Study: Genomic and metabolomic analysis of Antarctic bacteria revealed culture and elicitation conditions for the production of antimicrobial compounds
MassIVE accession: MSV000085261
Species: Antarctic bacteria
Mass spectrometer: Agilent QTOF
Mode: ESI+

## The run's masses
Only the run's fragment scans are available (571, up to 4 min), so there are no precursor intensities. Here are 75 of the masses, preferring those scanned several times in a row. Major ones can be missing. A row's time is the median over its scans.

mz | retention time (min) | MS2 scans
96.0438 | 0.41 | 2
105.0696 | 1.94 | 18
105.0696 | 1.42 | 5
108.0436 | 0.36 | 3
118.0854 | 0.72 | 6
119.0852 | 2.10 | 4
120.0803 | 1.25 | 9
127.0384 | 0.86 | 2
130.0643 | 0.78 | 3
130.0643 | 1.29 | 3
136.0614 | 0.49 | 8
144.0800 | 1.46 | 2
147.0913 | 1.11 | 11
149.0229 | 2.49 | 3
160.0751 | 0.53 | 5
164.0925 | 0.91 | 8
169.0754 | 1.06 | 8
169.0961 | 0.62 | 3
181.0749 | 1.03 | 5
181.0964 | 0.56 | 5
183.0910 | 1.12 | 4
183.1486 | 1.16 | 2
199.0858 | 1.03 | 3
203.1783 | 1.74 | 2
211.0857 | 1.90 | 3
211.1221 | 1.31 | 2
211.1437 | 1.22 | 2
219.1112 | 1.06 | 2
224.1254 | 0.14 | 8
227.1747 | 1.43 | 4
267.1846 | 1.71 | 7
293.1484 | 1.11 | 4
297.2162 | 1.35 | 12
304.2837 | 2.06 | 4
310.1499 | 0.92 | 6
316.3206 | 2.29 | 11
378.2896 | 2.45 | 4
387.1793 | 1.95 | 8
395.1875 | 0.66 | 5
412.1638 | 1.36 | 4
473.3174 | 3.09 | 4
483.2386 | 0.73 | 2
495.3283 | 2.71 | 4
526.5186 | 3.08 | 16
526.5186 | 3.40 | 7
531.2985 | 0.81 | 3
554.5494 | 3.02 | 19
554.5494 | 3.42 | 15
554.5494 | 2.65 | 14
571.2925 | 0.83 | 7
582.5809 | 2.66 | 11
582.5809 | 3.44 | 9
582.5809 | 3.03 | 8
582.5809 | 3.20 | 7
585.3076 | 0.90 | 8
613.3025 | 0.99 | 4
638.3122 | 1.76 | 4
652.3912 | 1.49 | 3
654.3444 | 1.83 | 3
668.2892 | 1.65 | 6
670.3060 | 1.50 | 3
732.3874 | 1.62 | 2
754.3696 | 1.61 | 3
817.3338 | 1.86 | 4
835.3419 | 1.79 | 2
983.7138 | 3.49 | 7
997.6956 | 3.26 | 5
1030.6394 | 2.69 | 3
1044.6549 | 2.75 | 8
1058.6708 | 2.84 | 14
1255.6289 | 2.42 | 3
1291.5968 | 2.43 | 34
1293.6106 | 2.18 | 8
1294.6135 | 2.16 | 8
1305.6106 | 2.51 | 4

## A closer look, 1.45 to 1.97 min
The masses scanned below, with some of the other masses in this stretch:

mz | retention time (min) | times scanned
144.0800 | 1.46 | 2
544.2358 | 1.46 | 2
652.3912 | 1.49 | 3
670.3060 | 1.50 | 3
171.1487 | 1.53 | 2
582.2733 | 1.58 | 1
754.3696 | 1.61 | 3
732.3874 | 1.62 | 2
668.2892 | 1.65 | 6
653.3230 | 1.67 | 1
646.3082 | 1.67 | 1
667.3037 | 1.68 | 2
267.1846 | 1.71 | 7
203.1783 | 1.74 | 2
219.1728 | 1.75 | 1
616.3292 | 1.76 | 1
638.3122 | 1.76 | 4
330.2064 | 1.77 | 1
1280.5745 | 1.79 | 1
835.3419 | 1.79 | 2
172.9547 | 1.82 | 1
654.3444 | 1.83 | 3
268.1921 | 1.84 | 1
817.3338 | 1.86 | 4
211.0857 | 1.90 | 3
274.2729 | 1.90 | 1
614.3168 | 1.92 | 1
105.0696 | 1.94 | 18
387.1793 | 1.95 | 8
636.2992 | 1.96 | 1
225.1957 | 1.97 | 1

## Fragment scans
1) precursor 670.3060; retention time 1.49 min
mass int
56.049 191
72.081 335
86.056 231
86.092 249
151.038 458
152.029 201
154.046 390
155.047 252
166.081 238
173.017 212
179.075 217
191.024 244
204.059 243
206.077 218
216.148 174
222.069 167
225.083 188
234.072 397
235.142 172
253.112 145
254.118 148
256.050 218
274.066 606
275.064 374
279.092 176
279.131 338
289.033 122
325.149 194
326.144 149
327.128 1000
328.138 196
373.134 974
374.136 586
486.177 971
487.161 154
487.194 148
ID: Small ions: 72.081 C4H10N+, 56.049 C3H6N+.

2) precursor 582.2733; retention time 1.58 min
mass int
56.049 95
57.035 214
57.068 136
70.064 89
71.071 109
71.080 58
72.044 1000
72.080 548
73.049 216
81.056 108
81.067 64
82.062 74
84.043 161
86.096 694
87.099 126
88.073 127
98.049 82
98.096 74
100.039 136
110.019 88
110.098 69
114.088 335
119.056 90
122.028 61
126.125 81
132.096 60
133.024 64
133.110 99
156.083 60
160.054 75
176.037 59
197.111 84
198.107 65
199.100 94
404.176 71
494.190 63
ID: Small ions: 100.039 C4H6NO2+, 98.096 C6H12N+, 86.096 C5H12N+, 72.080 C4H10N+, 72.044 C3H6NO+, 70.064 C4H8N+, 57.068 C4H9+, 56.049 C3H6N+. Commonly read as 86.096 (leucine or isoleucine immonium), though other structures fit.

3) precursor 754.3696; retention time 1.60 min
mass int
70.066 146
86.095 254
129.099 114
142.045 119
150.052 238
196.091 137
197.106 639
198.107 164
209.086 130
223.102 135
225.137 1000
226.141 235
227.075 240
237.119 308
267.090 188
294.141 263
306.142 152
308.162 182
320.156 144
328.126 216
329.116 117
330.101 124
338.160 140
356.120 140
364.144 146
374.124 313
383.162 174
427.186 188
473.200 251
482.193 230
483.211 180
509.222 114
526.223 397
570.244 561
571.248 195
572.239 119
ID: Small ions: 86.095 C5H12N+, 70.066 C4H8N+. Commonly read as 86.095 (leucine or isoleucine immonium), though other structures fit.

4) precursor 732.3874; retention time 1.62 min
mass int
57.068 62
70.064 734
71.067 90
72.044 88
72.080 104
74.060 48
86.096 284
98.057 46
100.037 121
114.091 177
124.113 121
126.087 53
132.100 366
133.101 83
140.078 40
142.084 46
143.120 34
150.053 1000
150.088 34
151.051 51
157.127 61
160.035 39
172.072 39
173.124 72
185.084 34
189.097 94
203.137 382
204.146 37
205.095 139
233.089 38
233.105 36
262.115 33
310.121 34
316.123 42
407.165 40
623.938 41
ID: Small ions: 124.113 C8H14N+, 86.096 C5H12N+, 72.080 C4H10N+, 72.044 C3H6NO+, 70.064 C4H8N+, 57.068 C4H9+. Commonly read as 86.096 (leucine or isoleucine immonium), 70.064 (proline immonium), though other structures fit.

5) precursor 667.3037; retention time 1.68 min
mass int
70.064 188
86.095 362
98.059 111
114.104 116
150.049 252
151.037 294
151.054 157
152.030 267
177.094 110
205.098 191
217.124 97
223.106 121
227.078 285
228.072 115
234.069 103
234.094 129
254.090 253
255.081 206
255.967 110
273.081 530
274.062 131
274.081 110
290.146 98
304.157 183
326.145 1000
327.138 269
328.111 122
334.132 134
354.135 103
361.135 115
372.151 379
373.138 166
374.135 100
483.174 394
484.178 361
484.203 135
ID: Small ions: 86.095 C5H12N+, 70.064 C4H8N+. Commonly read as 86.095 (leucine or isoleucine immonium), 70.064 (proline immonium), though other structures fit.

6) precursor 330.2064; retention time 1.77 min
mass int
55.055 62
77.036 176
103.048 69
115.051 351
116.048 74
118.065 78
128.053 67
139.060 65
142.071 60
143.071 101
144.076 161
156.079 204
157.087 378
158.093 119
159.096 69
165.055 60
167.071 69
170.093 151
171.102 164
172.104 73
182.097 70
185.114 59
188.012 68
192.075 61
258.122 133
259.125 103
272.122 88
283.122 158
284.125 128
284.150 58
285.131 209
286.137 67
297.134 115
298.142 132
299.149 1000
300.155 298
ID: Small ions: 118.065 C8H8N+, 103.048 C3H7N2O2+, 55.055 C4H7+.

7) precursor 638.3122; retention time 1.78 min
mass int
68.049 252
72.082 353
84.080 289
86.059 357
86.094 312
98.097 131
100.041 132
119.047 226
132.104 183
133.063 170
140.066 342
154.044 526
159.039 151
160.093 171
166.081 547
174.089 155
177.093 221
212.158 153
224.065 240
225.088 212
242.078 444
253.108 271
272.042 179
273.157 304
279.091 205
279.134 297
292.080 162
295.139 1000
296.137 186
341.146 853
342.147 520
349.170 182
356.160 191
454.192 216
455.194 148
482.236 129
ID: Small ions: 98.097 C6H12N+, 86.059 C4H8NO+, 84.080 C5H10N+. Commonly read as 84.080 (lysine or pipecolate immonium), though other structures fit.

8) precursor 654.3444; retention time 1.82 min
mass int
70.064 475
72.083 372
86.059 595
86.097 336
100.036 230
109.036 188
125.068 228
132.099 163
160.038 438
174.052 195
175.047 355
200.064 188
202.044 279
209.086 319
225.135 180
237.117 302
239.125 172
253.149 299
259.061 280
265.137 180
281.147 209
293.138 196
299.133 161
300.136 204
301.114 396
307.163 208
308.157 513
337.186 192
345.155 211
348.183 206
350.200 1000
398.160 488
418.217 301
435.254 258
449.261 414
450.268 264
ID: Tentative composition C29H48N7O10+. This spectrum alone may not be enough to confirm it. (p = 0.57).
Candidates for C29H47N7O10 [M+H]+, with the chance of each: 10% CC(NC(=O)C(CCCCN)NC(=O)C(CCC(=O)O)NC(=O)C1CCC(=O)N1)C(=O)N1CCCC1C(=O)NC(C(=O)O)C(C)C (in silico); 90% other
Peak formulas, by exact mass: m/z 398.160 C11H24N7O9+; m/z 265.137 C10H21N2O6+; m/z 253.149 C8H21N4O5+; m/z 202.044 C6H8N3O5+; m/z 160.038 C9H6NO2+; m/z 86.097 C5H12N+; m/z 86.059 C4H8NO+; m/z 70.064 C4H8N+

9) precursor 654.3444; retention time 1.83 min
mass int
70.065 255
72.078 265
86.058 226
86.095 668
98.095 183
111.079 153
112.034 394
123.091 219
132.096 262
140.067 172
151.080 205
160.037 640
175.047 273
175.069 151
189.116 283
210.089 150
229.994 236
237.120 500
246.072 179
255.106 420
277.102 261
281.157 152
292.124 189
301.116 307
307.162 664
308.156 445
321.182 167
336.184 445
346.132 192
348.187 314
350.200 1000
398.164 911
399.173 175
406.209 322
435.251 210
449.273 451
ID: Tentative composition C29H48N7O10+. This spectrum alone may not be enough to confirm it. (p = 0.61).
Candidates for C29H47N7O10 [M+H]+, with the chance of each: 10% CC(NC(=O)C(CCCCN)NC(=O)C(CCC(=O)O)NC(=O)C1CCC(=O)N1)C(=O)N1CCCC1C(=O)NC(C(=O)O)C(C)C (in silico); 90% other
Peak formulas, by exact mass: m/z 308.156 C10H22N5O6+; m/z 292.124 C9H18N5O6+; m/z 229.994 C7H4NO8+; m/z 123.091 C7H11N2+; m/z 98.095 C6H12N+; m/z 86.095 C5H12N+; m/z 70.065 C4H8N+

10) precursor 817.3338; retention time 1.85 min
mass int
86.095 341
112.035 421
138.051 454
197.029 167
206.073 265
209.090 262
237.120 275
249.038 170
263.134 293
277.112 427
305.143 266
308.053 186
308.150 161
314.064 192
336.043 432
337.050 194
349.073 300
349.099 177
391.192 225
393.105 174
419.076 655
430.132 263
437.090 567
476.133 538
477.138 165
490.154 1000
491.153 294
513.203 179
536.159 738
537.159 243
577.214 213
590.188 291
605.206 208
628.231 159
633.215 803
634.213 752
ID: Small ions: 86.095 C5H12N+. Commonly read as 86.095 (leucine or isoleucine immonium), though other structures fit.

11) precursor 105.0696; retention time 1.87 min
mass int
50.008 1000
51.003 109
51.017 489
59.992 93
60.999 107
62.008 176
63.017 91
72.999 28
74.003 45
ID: Composition C8H9+; not identified further. Much of the strong signal is not assigned to this ion.

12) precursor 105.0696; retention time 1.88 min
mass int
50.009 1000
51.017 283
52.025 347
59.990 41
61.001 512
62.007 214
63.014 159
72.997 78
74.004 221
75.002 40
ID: Composition C8H9+; not identified further. Much of the strong signal is not assigned to this ion.

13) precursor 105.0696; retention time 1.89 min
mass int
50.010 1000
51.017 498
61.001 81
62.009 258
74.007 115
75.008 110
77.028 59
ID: Composition C8H9+; not identified further. Much of the strong signal is not assigned to this ion.

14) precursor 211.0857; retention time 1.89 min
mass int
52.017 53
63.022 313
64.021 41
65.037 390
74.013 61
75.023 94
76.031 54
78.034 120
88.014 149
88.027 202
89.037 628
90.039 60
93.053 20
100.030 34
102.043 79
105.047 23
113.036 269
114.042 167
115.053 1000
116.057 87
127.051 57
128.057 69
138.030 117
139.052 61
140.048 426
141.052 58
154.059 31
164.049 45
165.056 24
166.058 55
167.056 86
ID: Likely formula C13H10N2O ([M+H]+, ion C13H11N2O+). (p = 0.85).
Peak formulas, by exact mass: m/z 140.048 C10H6N+ (C3H5NO lost); m/z 115.053 C9H7+ (C4H4N2O lost); m/z 89.037 C7H5+; m/z 78.034 C5H4N+; m/z 65.037 C5H5+; m/z 63.022 C5H3+; m/z 52.017 C3H2N+

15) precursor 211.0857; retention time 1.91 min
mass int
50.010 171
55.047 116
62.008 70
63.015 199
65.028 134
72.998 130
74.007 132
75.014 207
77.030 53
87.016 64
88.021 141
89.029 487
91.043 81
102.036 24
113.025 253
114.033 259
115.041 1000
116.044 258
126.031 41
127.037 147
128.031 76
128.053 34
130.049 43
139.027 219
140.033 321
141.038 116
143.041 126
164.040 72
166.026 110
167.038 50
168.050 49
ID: Tentative composition C13H11N2O+. A better scan would help confirm this. Much of the strong signal is not assigned to this ion.

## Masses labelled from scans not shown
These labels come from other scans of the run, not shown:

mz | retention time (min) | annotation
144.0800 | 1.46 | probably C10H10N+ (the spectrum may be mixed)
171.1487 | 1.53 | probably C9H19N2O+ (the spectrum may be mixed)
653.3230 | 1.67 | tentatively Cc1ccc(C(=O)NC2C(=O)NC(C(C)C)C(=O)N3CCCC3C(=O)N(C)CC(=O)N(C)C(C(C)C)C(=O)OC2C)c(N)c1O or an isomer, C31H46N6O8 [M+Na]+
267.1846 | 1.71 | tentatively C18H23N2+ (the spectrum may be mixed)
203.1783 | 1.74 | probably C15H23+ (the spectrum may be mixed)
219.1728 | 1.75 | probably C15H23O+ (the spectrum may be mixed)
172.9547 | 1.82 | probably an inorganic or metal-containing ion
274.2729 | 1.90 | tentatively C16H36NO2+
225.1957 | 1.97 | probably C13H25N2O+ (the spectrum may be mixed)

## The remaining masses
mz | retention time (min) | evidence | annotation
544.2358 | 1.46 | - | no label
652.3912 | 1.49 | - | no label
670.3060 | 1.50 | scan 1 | no label
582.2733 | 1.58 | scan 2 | no label
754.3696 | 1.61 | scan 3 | no label
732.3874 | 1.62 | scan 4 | no label
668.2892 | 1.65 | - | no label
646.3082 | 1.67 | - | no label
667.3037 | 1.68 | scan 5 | no label
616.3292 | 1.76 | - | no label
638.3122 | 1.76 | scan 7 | no label
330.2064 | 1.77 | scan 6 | no label
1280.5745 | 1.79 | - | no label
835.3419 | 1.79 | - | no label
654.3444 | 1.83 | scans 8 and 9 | tentatively C29H48N7O10+
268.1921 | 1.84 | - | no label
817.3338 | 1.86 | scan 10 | no label
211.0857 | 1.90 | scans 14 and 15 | probably C13H10N2O [M+H]+
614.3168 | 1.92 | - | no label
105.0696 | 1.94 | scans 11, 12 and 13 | probably C8H9+ (the spectrum may be mixed)
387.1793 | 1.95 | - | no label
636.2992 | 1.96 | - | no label